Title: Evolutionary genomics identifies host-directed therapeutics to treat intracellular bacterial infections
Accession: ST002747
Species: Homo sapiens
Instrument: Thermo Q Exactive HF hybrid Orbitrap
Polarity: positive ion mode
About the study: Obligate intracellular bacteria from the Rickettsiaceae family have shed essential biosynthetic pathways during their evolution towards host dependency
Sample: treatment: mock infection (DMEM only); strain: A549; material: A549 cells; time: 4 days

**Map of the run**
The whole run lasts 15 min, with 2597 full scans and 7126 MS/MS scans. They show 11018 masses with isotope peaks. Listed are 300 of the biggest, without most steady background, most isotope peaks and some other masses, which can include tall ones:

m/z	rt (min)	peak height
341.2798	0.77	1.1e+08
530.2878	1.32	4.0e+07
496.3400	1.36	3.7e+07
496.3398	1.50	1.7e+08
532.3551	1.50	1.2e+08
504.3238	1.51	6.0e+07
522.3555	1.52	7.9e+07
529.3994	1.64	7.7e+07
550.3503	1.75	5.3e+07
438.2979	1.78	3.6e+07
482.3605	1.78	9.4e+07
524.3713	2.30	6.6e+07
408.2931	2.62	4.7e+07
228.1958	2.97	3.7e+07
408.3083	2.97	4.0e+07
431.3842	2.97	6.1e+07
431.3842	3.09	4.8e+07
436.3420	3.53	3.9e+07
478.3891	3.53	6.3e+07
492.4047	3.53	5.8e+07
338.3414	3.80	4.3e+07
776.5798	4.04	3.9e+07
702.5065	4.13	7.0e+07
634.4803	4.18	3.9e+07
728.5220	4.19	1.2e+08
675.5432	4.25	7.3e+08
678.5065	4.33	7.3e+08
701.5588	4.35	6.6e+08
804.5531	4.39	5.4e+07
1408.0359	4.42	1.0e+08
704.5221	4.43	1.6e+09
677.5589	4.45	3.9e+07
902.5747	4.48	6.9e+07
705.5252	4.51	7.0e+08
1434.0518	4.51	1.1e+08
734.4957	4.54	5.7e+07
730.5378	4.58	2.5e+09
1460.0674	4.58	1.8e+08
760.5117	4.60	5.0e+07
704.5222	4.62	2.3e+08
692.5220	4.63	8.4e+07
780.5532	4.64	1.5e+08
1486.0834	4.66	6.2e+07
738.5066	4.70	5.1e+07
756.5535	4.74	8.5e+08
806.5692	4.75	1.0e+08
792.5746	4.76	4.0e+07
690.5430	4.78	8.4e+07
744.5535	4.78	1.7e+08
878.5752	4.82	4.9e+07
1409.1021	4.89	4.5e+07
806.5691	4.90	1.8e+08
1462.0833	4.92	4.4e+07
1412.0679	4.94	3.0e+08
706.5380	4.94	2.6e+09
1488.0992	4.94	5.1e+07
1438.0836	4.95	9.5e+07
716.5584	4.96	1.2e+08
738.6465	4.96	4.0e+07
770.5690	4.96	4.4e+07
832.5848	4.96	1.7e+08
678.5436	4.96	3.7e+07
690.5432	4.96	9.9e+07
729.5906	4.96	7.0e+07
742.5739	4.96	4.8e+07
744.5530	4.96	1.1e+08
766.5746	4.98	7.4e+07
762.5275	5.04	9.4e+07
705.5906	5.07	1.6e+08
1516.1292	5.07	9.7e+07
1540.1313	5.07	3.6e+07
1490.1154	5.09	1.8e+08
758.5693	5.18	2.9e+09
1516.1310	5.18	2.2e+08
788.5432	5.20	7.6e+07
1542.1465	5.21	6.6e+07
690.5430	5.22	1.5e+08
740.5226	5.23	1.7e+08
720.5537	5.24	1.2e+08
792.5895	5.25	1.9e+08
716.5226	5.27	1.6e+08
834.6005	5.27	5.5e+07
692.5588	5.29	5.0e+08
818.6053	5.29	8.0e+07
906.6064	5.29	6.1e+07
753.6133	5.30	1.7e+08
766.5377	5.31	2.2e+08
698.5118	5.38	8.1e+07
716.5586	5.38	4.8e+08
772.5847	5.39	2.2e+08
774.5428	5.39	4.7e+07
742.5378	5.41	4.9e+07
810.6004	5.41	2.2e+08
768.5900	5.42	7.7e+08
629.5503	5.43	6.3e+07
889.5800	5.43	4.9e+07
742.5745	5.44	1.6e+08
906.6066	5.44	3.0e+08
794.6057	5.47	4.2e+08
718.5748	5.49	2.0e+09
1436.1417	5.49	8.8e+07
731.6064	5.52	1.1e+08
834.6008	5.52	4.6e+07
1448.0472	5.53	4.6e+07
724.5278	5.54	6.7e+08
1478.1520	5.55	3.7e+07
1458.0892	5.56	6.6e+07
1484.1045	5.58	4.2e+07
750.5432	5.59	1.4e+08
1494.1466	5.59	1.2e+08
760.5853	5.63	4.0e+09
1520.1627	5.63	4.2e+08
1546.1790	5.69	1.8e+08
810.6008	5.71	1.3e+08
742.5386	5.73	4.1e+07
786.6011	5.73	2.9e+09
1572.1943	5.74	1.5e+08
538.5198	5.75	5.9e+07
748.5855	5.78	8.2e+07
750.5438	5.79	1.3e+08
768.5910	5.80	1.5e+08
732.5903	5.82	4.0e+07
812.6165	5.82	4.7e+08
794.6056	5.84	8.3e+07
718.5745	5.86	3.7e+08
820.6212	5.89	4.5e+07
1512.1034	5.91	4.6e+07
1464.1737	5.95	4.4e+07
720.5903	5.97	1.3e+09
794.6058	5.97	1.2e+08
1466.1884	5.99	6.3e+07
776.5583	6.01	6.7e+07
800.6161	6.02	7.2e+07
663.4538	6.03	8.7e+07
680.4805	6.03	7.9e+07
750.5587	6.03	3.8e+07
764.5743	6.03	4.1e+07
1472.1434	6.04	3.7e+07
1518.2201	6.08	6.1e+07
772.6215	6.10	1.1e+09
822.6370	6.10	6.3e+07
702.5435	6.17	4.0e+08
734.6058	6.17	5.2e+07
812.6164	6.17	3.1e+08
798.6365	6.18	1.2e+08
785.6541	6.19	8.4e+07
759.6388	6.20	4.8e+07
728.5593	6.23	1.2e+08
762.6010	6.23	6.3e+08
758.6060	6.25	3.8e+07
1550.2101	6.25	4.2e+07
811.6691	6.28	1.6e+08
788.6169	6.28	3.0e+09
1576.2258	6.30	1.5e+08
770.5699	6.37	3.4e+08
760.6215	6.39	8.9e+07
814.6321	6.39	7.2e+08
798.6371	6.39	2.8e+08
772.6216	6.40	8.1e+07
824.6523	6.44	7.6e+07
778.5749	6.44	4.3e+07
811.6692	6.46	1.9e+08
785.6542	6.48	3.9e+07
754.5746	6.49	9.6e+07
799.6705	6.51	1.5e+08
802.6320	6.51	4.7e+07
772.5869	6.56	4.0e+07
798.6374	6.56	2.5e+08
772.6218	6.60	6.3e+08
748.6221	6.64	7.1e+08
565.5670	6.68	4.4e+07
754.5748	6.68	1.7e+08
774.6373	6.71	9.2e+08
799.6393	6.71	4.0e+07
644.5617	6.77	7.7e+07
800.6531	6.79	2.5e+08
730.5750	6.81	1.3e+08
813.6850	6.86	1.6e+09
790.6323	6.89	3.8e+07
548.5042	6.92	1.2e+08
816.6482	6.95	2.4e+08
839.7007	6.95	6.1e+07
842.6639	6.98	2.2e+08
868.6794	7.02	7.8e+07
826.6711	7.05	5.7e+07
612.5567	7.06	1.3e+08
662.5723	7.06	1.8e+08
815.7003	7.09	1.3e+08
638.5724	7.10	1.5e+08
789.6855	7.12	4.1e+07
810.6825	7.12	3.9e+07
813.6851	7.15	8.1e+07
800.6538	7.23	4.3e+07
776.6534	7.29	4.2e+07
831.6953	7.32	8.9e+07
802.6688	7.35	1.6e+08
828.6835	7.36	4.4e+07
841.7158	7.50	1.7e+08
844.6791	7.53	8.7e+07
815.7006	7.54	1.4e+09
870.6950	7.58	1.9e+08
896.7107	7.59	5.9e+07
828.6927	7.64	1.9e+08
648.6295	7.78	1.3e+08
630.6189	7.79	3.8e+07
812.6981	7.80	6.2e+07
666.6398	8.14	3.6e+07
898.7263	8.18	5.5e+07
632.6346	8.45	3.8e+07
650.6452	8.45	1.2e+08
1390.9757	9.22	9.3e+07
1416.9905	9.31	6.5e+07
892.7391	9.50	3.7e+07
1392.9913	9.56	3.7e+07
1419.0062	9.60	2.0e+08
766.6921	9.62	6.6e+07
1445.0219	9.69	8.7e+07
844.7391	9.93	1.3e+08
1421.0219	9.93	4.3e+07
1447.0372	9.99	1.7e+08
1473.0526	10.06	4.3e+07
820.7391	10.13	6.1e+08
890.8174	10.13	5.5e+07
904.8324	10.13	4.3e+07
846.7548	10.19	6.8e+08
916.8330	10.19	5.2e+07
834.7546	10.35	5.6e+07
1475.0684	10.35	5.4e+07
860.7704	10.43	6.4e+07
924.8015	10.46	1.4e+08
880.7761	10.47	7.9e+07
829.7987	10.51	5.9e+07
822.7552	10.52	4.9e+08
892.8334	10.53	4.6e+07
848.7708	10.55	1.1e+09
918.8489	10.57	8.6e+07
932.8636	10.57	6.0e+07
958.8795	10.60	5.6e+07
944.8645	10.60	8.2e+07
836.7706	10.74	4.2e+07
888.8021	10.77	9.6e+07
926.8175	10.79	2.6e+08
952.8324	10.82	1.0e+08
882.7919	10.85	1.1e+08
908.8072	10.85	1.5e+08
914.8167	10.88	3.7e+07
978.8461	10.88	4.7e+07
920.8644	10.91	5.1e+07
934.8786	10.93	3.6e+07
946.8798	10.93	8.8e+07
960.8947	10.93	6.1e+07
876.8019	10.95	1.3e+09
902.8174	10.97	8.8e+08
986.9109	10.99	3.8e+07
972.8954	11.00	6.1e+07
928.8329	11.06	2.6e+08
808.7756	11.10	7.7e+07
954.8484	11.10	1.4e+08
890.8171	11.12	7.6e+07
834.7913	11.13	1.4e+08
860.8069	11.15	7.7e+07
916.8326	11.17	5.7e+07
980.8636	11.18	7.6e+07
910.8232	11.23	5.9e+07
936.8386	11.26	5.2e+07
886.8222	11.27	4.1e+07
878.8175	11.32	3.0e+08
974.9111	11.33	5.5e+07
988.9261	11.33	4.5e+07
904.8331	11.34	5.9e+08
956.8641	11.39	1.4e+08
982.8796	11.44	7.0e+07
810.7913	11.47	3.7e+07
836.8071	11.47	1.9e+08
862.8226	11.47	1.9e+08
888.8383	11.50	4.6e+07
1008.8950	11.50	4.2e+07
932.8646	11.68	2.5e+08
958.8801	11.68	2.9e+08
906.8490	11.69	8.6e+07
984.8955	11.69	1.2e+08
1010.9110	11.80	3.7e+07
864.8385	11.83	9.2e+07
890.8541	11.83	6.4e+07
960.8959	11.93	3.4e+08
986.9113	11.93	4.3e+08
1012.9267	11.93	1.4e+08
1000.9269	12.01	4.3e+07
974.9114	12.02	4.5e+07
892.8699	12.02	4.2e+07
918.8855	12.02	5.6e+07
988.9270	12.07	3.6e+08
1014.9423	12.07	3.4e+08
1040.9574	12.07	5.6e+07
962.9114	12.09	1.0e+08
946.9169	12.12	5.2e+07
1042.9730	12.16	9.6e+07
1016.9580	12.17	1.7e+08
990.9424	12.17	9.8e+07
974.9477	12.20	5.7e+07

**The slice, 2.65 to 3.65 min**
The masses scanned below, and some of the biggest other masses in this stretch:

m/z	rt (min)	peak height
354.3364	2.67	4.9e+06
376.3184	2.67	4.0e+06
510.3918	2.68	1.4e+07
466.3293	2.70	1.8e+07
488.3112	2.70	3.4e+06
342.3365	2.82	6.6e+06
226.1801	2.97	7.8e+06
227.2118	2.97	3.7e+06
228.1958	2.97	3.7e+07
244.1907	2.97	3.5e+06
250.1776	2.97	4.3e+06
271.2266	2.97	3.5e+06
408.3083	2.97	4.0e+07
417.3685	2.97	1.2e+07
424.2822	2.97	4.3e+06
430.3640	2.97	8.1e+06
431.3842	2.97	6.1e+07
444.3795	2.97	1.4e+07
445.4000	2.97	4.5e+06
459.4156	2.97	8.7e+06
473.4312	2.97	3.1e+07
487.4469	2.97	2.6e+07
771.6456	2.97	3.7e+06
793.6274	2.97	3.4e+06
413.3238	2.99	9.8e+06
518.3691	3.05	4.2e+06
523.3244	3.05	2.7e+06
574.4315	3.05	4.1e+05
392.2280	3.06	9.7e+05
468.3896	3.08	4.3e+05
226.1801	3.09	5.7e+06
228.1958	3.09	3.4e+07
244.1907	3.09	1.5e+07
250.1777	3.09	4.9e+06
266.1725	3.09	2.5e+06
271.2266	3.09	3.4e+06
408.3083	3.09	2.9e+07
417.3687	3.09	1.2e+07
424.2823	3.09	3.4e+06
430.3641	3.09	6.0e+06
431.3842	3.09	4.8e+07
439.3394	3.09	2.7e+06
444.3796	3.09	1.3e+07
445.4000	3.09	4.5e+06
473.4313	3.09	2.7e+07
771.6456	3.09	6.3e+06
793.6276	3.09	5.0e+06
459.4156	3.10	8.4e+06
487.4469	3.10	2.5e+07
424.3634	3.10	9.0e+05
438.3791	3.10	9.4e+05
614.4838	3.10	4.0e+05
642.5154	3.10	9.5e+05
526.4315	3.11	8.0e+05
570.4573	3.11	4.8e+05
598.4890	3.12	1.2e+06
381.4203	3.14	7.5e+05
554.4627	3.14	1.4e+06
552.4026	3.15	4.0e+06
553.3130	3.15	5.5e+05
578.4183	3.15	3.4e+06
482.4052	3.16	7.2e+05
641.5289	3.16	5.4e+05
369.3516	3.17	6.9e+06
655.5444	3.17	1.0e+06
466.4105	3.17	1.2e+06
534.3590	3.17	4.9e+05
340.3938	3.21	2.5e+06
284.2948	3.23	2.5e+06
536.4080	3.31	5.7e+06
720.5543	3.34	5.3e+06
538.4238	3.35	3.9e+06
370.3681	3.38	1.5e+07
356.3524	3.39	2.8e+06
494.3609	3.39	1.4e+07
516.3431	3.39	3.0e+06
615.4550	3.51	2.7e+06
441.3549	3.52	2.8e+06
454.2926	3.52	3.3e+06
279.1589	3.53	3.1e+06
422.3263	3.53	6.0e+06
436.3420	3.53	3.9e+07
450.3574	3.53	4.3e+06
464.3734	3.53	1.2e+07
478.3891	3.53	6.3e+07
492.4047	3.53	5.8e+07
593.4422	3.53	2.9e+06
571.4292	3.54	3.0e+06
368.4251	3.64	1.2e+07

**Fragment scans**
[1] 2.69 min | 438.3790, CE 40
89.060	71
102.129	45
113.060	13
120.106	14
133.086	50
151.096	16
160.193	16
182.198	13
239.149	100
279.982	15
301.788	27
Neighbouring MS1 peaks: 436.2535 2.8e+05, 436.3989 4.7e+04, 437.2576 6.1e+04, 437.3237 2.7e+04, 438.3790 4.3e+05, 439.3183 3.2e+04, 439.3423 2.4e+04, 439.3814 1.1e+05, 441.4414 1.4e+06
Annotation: Ion formula probably C23H52NO6+. This scan alone may not settle the call.

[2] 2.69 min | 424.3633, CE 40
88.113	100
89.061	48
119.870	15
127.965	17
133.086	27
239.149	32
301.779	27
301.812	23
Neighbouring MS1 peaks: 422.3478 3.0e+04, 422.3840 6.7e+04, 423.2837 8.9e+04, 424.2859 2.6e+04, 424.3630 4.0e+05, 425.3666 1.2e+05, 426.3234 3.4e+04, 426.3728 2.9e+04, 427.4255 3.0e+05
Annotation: Composition C22H50NO6+; not identified further. Class: Organooxygen compounds. This scan alone may not settle the call.

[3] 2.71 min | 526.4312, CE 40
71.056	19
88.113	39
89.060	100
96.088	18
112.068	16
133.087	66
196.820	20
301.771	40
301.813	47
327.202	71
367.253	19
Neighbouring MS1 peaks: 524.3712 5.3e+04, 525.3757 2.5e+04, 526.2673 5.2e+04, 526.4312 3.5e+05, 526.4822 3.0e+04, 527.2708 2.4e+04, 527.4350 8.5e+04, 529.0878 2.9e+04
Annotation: Ion formula probably C27H60NO8+.

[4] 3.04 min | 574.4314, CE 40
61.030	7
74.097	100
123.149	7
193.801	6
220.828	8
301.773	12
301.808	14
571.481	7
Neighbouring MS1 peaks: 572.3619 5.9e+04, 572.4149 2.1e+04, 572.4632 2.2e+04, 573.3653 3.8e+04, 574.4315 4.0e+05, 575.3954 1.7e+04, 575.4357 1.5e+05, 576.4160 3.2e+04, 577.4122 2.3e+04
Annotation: By mass alone: 74.097 C4H12N+. Ranked ion formulas (unconfirmed): C31H60NO8+, score 0.21.

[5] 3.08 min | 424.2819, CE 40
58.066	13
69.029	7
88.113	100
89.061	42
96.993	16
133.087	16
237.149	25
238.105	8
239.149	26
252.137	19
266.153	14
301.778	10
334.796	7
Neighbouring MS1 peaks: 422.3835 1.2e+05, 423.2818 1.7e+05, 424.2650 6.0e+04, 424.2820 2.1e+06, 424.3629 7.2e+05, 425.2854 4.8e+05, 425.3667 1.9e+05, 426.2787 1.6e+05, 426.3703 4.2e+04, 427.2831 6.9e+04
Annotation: Ion formula probably C22H43KNO4+. This ion alone may not settle the call.
Assigned peaks:
- 58.066 = C3H8N+
- 88.113 = C5H14N+
- 96.993 = C4HO3+
- 252.137 = C12H23KNO2+ loss of C10H20O2
- 266.153 = C13H25KNO2+ loss of C9H18O2

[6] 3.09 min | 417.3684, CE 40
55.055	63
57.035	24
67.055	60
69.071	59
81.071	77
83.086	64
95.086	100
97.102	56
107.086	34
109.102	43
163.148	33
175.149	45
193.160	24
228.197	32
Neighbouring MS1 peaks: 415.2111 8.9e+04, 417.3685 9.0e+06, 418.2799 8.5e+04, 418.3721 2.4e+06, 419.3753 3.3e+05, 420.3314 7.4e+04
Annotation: Ranked ion formulas (unconfirmed): C23H49N2O4+, score 0.73. If C23H49N2O4+: assigned product ions: 228.197 C13H26NO2+, 193.160 C13H21O+, 175.149 C13H19+, 163.148 C12H19+, 109.102 C8H13+, 107.086 C8H11+, 97.102 C7H13+, 95.086 C7H11+, 83.086 C6H11+, 81.071 C6H9+, 69.071 C5H9+, 67.055 C5H7+, 57.035 C3H5O+, 55.055 C4H7+.

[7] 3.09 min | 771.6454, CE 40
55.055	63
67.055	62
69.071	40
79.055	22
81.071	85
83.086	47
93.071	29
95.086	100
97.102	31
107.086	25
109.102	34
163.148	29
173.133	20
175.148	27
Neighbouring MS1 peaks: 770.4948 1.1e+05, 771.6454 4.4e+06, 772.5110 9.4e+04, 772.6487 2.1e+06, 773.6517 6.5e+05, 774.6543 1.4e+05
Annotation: By mass alone: 109.102 C8H13+, 107.086 C8H11+, 97.102 C7H13+, 95.086 C7H11+, 93.071 C7H9+, 83.086 C6H11+, 81.071 C6H9+, 79.055 C6H7+, 69.071 C5H9+, 67.055 C5H7+, 55.055 C4H7+.

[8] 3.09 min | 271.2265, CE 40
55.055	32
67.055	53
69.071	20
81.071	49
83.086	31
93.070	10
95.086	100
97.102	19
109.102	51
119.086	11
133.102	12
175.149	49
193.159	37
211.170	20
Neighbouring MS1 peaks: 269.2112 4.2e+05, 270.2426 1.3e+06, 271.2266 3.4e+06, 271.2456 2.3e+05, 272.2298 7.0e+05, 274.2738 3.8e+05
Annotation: Likely formula C16H30O3 ([M+H]+, ion C16H31O3+).
Assigned peaks:
- 55.055 = C4H7+
- 67.055 = C5H7+
- 69.071 = C5H9+
- 81.071 = C6H9+ loss of C10H22O3
- 83.086 = C6H11+ loss of C10H20O3
- 93.070 = C7H9+
- 95.086 = C7H11+ loss of C9H20O3
- 97.102 = C7H13+ loss of C9H18O3
- 109.102 = C8H13+ loss of C8H18O3
- 119.086 = C9H11+
- 133.102 = C10H13+
- 175.149 = C13H19+
- 193.159 = C13H21O+

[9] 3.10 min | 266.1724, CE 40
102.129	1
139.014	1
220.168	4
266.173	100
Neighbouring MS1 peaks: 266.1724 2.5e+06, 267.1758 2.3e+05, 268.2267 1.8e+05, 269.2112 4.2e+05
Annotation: Ion formula probably C13H25NNaO3+.
Assigned peaks:
- 102.129 = C6H16N+ loss of C7H9NaO3
- 220.168 = C12H23NNaO+ loss of CH2O2
- 266.173 = precursor

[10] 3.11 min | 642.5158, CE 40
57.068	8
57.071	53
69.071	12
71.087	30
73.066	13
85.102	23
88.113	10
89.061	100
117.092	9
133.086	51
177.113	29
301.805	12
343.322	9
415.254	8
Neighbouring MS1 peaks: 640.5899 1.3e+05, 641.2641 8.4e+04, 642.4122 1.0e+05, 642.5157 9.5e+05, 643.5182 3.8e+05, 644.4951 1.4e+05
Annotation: [M+NH4]+ of C33H68O10; a weak lead is CCCCCCCCCCCCCCCOCCOCCOCCOCCOCCOCCOCCOCCOCCO or something close to it. Class: Organooxygen compounds.
Assigned peaks:
- 57.071 = C4H9+
- 69.071 = C5H9+
- 71.087 = C5H11+
- 73.066 = C4H9O+
- 85.102 = C6H13+
- 89.061 = C4H9O2+
- 117.092 = C6H13O2+
- 133.086 = C6H13O3+
- 177.113 = C8H17O4+
- 343.322 = C21H43O3+

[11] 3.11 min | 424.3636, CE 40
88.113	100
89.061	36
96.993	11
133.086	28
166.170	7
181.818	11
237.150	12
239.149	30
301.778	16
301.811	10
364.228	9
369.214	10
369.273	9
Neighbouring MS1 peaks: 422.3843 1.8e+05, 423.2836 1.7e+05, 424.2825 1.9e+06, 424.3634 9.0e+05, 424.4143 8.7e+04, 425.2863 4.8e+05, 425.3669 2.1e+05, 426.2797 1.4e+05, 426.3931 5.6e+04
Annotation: Composition C22H50NO6+; not identified further. Class: Organooxygen compounds. This scan alone may not settle the call. The spectrum may be mixed.

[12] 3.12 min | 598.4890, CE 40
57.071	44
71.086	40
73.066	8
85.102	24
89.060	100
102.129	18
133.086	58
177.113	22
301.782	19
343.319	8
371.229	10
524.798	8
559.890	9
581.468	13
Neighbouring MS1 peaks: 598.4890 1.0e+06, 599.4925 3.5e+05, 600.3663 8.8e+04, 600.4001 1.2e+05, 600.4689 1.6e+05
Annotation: [M+NH4]+ of C31H64O9; a weak lead is CCCCCCCCCCCCCCCOCCOCCOCCOCCOCCOCCOCCOCCO or something close to it. Class: Organooxygen compounds.
Assigned peaks:
- 57.071 = C4H9+
- 71.086 = C5H11+
- 73.066 = C4H9O+
- 85.102 = C6H13+
- 371.229 = C16H35O9+

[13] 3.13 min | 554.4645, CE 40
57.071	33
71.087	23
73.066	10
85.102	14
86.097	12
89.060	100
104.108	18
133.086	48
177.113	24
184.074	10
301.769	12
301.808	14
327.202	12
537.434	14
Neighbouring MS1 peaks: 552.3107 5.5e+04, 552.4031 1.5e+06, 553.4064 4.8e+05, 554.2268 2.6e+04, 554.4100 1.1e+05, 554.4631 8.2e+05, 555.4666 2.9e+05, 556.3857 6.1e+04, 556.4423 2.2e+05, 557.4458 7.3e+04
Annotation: [M+NH4]+ of C29H60O8; a weak lead is CCCCCCCCCCCCCCCOCCOCCOCCOCCOCCOCCOCCO or something close to it. Class: Organooxygen compounds.
Assigned peaks:
- 57.071 = C4H9+
- 71.087 = C5H11+
- 73.066 = C4H9O+
- 85.102 = C6H13+
- 327.202 = C14H31O8+

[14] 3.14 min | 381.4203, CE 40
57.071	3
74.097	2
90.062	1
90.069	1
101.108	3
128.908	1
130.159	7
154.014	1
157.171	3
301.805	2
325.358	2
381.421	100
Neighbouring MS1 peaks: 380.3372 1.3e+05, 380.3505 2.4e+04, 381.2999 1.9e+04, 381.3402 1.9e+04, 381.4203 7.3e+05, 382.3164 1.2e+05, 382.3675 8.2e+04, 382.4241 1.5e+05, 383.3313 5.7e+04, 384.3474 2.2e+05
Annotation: Likely formula C25H52N2 ([M+H]+, ion C25H53N2+). Class: Organonitrogen compounds.
Assigned peaks:
- 57.071 = C4H9+
- 74.097 = C4H12N+
- 101.108 = C5H13N2+
- 130.159 = C8H20N+
- 157.171 = C9H21N2+
- 381.421 = precursor

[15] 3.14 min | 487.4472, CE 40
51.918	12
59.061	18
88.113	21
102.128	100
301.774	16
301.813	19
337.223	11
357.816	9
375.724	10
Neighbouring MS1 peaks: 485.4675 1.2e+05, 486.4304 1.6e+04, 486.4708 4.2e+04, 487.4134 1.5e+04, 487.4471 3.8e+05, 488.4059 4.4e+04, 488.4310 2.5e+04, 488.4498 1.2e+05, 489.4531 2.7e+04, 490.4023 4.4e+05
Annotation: By mass alone: 102.128 C6H16N+, 88.113 C5H14N+. Ranked ion formulas (unconfirmed): C28H59N2O4+, score 0.35.

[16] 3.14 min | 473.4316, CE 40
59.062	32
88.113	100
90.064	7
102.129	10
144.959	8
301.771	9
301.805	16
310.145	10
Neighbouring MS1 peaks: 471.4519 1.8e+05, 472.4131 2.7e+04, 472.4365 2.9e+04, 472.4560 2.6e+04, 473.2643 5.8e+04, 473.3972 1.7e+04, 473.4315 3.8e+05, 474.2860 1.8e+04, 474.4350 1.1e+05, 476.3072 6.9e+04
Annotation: By mass alone: 102.129 C6H16N+, 88.113 C5H14N+.

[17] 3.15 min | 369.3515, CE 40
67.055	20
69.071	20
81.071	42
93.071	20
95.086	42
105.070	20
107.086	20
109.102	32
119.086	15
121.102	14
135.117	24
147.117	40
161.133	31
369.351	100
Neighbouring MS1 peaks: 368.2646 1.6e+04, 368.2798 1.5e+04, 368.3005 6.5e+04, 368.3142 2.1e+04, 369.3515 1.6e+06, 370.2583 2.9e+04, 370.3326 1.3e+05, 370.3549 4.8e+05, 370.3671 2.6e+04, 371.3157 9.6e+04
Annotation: By mass alone: 121.102 C9H13+, 119.086 C9H11+, 109.102 C8H13+, 107.086 C8H11+, 105.070 C8H9+, 95.086 C7H11+, 93.071 C7H9+, 81.071 C6H9+, 69.071 C5H9+, 67.055 C5H7+.

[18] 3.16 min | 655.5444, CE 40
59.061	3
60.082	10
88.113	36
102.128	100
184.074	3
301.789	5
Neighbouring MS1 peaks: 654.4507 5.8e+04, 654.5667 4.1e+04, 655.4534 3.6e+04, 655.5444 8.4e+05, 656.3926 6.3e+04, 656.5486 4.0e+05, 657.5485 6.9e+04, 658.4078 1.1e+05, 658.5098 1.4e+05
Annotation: By mass alone: 102.128 C6H16N+, 88.113 C5H14N+, 60.082 C3H10N+.

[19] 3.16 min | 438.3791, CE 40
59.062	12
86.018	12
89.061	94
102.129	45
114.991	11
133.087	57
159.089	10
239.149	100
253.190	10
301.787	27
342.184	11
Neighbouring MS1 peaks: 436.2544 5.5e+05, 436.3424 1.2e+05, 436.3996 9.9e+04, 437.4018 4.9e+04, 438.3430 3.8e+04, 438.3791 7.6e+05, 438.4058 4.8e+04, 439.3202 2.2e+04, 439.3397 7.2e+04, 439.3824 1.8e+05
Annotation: Composition C23H52NO6+; not identified further. Class: Organooxygen compounds.

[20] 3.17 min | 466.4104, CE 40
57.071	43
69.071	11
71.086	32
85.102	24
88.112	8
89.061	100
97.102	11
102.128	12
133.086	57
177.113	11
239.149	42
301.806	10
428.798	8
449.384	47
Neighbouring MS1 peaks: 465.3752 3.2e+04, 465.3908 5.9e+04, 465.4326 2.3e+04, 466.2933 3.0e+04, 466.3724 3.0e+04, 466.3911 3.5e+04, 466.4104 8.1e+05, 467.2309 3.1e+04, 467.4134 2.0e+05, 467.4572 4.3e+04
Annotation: [M+NH4]+ of C25H52O6; a weak lead is CCCCCCCCCCCCCCCOCCOCCOCCOCCOCCO or something close to it.
Assigned peaks:
- 57.071 = C4H9+
- 69.071 = C5H9+
- 71.086 = C5H11+
- 85.102 = C6H13+
- 97.102 = C7H13+

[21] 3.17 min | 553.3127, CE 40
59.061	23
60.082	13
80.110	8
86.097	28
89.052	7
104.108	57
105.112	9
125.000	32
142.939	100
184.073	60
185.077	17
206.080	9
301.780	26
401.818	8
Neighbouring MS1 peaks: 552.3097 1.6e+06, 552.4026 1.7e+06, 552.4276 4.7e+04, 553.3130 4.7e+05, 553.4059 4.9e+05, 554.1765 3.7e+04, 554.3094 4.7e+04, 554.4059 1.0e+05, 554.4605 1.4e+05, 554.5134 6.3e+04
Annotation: By mass alone: 104.108 C5H14NO+, 86.097 C5H12N+. Commonly read as 104.108 (choline), though other structures fit. The spectrum may be mixed.

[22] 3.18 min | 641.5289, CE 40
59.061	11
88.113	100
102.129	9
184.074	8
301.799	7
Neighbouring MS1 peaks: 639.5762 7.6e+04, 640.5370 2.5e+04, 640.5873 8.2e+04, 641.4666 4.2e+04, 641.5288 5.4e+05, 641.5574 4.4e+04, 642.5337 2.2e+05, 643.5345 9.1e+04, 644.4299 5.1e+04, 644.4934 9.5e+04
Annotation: By mass alone: 102.129 C6H16N+, 88.113 C5H14N+.

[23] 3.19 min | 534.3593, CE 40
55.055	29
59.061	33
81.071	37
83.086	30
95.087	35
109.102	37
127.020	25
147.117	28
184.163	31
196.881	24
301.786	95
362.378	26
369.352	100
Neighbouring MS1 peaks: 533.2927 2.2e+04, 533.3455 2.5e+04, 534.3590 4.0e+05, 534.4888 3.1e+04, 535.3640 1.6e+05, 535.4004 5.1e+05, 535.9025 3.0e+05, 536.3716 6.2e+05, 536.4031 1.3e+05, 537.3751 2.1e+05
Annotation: By mass alone: 109.102 C8H13+, 83.086 C6H11+, 81.071 C6H9+, 55.055 C4H7+.

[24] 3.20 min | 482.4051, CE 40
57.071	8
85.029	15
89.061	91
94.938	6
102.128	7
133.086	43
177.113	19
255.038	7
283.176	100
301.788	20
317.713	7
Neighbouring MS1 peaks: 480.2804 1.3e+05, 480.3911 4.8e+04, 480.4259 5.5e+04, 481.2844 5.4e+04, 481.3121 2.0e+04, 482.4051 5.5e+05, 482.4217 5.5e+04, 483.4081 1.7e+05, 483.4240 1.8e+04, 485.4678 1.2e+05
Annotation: Likely formula C25H52O7 ([M+NH4]+, ion C25H56NO7+). Class: Organooxygen compounds.
Ranked candidates for C25H52O7 [M+NH4]+:
- CCCCCCCCCCCCCOCCOCCOCCOCCOCCOCCO 0.28
- CCCCCCCCCCCC(C)OCCOCCOCCOCCOCCOCCO (in silico) 0.06
- something else 0.66
Assigned peaks:
- 57.071 = C4H9+
- 85.029 = C4H5O2+

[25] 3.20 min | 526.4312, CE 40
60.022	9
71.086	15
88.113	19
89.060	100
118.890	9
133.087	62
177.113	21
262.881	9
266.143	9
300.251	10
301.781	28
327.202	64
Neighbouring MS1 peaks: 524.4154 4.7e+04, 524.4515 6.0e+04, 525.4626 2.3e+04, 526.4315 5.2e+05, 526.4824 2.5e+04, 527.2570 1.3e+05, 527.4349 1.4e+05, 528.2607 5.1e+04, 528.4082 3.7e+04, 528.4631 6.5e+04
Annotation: Likely formula C27H56O8 ([M+NH4]+, ion C27H60NO8+).
Ranked candidates for C27H56O8 [M+NH4]+:
- CCCCCCCCCCCCCOCCOCCOCCOCCOCCOCCOCCO 0.26
- CCCCCCCCCCCC(C)OCCOCCOCCOCCOCCOCCOCCO (in silico) 0.06
- something else 0.68
Assigned peaks:
- 71.086 = C5H11+

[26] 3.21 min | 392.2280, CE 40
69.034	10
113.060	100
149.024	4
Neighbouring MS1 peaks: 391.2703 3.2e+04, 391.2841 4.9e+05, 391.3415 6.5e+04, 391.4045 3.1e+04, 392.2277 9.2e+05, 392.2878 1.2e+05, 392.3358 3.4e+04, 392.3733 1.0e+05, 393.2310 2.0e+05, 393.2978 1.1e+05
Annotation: Tentatively C=C(C)C(=O)OCCOCCOCCOCCOCCOC(=O)C(=C)C (C18H30O8, [M+NH4]+).
Ranked candidates for C18H30O8 [M+NH4]+:
- C=C(C)C(=O)OCCOCCOCCOCCOCCOC(=O)C(=C)C 0.68
- something else 0.32
Assigned peaks:
- 69.034 = C4H5O+
- 113.060 = C6H9O2+
- 149.024 = C8H5O3+

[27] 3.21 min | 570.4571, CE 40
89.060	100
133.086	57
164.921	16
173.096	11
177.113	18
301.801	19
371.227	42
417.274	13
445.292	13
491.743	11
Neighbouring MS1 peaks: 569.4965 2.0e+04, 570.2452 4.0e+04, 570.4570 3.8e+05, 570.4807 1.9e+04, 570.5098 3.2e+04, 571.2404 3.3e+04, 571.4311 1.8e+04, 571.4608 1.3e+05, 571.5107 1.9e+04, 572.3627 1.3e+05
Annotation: Likely formula C29H60O9 ([M+NH4]+, ion C29H64NO9+). This scan alone may not settle the call.
Ranked candidates for C29H60O9 [M+NH4]+:
- CCCCCCCCCCCCCOCCOCCOCCOCCOCCOCCOCCOCCO 0.24
- CCCCCCCCCCCC(C)OCCOCCOCCOCCOCCOCCOCCOCCO 0.07
- CC(C)CCCCCCCCCCOCCOCCOCCOCCOCCOCCOCCOCCO 0.05
- something else 0.64
Assigned peaks:
- 89.060 = C4H9O2+
- 133.086 = C6H13O3+
- 177.113 = C8H17O4+

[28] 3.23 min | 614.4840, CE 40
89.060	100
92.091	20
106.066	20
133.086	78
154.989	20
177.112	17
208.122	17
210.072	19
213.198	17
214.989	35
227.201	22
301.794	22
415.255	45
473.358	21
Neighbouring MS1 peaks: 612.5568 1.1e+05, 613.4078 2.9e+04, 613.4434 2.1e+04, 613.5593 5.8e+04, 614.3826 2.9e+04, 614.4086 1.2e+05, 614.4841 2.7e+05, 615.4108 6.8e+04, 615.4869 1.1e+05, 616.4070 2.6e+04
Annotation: Ion formula probably C31H68NO10+.

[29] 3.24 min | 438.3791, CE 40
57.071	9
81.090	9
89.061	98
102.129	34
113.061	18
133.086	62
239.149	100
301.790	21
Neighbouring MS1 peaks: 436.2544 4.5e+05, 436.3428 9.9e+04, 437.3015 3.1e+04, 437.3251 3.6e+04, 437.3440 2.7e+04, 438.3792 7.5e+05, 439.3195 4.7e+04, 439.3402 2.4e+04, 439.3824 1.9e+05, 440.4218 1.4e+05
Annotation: Ion formula probably C23H52NO6+. Class: Organooxygen compounds.
Assigned peaks:
- 57.071 = C4H9+
- 113.061 = C6H9O2+

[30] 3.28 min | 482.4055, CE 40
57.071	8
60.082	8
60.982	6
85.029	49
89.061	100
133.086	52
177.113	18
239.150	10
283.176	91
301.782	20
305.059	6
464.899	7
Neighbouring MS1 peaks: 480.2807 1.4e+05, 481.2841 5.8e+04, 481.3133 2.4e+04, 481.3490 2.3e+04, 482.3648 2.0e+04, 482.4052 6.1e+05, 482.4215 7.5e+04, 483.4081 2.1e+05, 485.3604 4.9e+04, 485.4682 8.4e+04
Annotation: Likely formula C25H52O7 ([M+NH4]+, ion C25H56NO7+). Class: Organooxygen compounds.
Ranked candidates for C25H52O7 [M+NH4]+:
- CCCCCCCCCCCCCOCCOCCOCCOCCOCCOCCO 0.28
- CCCCCCCCCCCC(C)OCCOCCOCCOCCOCCOCCO (in silico) 0.06
- something else 0.66
Assigned peaks:
- 57.071 = C4H9+
- 85.029 = C4H5O2+
- 239.150 = C10H23O6+

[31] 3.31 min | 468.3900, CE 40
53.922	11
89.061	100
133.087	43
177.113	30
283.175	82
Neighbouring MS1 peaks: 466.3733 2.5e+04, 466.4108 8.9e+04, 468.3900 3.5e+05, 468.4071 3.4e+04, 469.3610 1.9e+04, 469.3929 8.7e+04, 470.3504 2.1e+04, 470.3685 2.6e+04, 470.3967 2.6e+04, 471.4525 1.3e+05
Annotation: Likely formula C24H50O7 ([M+NH4]+, ion C24H54NO7+). Class: Organooxygen compounds.
Ranked candidates for C24H50O7 [M+NH4]+:
- Hexaethylene glycol monododecyl ether, CCCCCCCCCCCCOCCOCCOCCOCCOCCOCCO 0.14
- CCCCCCCCCCC(C)OCCOCCOCCOCCOCCOCCO (in silico) 0.10
- CC(C)CC(C)CC(CC(C)C)OCCOCCOCCOCCOCCOCCO 0.05
- something else 0.71

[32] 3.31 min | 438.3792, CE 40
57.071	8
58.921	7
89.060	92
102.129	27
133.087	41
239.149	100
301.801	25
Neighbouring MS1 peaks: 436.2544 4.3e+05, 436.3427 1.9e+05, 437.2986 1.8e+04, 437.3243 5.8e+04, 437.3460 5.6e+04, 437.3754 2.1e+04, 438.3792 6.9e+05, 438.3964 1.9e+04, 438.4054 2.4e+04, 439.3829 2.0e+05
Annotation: Ion formula probably C23H52NO6+. Class: Organooxygen compounds.
Assigned peaks:
- 57.071 = C4H9+

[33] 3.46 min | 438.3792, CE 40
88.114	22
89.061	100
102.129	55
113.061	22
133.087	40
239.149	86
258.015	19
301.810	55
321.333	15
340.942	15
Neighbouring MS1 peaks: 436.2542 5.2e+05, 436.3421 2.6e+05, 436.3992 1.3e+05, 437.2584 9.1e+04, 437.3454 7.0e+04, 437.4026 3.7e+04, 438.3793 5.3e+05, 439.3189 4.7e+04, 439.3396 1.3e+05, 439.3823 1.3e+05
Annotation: Ion formula probably C23H52NO6+. Class: Organooxygen compounds.
Assigned peaks:
- 113.061 = C6H9O2+

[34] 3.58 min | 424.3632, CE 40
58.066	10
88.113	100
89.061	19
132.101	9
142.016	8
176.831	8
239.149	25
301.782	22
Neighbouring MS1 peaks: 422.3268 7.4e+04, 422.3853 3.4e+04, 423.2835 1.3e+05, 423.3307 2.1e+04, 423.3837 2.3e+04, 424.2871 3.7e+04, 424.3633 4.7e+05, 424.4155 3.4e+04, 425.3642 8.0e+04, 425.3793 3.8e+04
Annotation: Ion formula probably C22H50NO6+. Class: Organooxygen compounds. This scan alone may not settle the call.

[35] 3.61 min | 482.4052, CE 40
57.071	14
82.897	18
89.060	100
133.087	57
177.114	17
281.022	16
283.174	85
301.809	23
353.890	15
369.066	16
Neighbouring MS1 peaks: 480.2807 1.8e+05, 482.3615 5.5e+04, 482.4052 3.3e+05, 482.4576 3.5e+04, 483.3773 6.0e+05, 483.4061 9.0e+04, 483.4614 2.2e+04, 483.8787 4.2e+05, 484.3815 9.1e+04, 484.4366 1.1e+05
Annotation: Likely formula C25H52O7 ([M+NH4]+, ion C25H56NO7+). Class: Organooxygen compounds. This scan alone may not settle the call.
Ranked candidates for C25H52O7 [M+NH4]+:
- CCCCCCCCCCCCCOCCOCCOCCOCCOCCOCCO 0.23
- CCCCCCCCCCCC(C)OCCOCCOCCOCCOCCOCCO (in silico) 0.05
- something else 0.72
Assigned peaks:
- 57.071 = C4H9+

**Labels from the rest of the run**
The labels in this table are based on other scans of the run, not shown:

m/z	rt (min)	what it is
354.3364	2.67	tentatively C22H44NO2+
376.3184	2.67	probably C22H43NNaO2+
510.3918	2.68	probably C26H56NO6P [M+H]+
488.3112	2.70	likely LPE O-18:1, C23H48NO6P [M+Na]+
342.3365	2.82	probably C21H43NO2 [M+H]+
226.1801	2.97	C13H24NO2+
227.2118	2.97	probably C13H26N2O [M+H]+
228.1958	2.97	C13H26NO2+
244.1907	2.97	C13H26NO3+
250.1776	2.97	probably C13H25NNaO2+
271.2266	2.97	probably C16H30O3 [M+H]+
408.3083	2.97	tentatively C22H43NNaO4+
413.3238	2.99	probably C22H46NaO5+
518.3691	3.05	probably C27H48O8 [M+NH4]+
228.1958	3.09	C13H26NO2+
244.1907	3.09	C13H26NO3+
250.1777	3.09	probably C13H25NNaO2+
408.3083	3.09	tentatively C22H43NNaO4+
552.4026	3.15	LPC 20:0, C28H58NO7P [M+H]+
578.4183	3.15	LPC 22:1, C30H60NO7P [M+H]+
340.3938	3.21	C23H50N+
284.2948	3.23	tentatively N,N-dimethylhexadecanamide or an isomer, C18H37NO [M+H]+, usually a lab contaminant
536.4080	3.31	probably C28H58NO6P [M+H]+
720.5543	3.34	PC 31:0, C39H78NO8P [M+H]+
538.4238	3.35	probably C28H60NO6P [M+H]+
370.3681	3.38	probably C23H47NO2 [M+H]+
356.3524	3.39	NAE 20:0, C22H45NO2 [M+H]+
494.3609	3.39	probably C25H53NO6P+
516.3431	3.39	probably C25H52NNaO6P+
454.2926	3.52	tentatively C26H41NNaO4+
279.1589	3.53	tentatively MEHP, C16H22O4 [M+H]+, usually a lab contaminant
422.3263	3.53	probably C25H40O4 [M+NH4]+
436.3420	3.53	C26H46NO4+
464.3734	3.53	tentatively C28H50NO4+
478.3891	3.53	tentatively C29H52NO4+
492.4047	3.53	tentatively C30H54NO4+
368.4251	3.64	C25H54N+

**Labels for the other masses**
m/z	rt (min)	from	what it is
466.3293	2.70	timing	probably [M+H]+ of the molecule that gives 488.3112 (likely LPE O-18:1)
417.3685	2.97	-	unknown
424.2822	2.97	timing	probably [M+K]+ of the molecule that gives 408.3083 (tentatively C22H43NO4)
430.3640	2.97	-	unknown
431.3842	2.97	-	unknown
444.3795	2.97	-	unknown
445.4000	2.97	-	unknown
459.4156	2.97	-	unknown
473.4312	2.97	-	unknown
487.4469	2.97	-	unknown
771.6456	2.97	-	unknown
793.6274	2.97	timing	probably [2M+Na]+ of the molecule that gives 408.3083 (tentatively C22H43NO4)
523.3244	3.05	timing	probably [M+Na]+ of the molecule that gives 518.3691 (C27H48O8)
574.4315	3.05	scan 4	unknown
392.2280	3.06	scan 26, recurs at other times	tentatively C=C(C)C(=O)OCCOCCOCCOCCOCCOC(=O)C(=C)C, C18H30O8 [M+NH4]+, usually a lab contaminant (perhaps background, or a peak's tail)
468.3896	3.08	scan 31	probably C24H50O7 [M+NH4]+
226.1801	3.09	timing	probably [M+H-H2O]+ of the molecule that gives 244.1907 (C13H25NO3)
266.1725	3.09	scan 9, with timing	probably [M+Na]+ of the molecule that gives 244.1907 (C13H25NO3)
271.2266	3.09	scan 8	probably C16H30O3 [M+H]+
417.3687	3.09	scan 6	unknown
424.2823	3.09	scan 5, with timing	probably [M+K]+ of the molecule that gives 408.3083 (tentatively C22H43NO4)
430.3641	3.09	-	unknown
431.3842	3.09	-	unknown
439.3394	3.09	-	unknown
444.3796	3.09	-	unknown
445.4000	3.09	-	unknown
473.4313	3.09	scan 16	unknown
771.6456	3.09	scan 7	unknown
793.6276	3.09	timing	probably [2M+Na]+ of the molecule that gives 408.3083 (tentatively C22H43NO4)
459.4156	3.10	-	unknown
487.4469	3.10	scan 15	unknown
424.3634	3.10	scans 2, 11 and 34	probably C22H50NO6+
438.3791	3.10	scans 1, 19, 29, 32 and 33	tentatively C23H52NO6+
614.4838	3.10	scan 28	tentatively C31H68NO10+
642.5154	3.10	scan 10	tentatively CCCCCCCCCCCCCCCOCCOCCOCCOCCOCCOCCOCCOCCOCCO or an isomer, C33H68O10 [M+NH4]+, usually a lab contaminant
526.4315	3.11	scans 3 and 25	probably C27H56O8 [M+NH4]+
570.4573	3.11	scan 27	probably C29H60O9 [M+NH4]+
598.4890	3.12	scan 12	tentatively CCCCCCCCCCCCCCCOCCOCCOCCOCCOCCOCCOCCOCCO or an isomer, C31H64O9 [M+NH4]+, usually a lab contaminant
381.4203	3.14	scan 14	probably C25H52N2 [M+H]+
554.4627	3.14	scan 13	tentatively CCCCCCCCCCCCCCCOCCOCCOCCOCCOCCOCCOCCO or an isomer, C29H60O8 [M+NH4]+, usually a lab contaminant
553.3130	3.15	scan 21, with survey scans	probably an isotope peak of 552.3097
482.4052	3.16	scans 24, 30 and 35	probably C25H52O7 [M+NH4]+
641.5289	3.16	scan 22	unknown
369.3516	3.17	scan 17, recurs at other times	unknown (perhaps background, or a peak's tail)
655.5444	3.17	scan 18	unknown
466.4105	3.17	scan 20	tentatively CCCCCCCCCCCCCCCOCCOCCOCCOCCOCCO or an isomer, C25H52O6 [M+NH4]+, usually a lab contaminant
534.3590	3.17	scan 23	unknown
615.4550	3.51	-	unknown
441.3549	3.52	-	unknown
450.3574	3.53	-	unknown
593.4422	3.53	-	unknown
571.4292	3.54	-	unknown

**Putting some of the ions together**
- At 2.70 min, 2 masses probably come from one molecule, likely LPE O-18:1 (C23H48NO6P): 488.3112 [M+Na]+ and 466.3293 [M+H]+.
- At 2.97 min, 3 masses probably come from one molecule, C22H43NO4: 408.3083 [M+Na]+, 424.2822 [M+K]+ and 793.6274 [2M+Na]+.
- At 3.05 min, 2 masses probably come from one molecule, C27H48O8: 518.3691 [M+NH4]+ and 523.3244 [M+Na]+.
- At 3.09 min, 3 masses probably come from one molecule, C22H43NO4: 408.3083 [M+Na]+, 424.2823 [M+K]+ and 793.6276 [2M+Na]+.
- At 3.09 min, 3 masses probably come from one molecule, C13H25NO3: 244.1907 [M+H]+, 266.1725 [M+Na]+ and 226.1801 [M+H-H2O]+.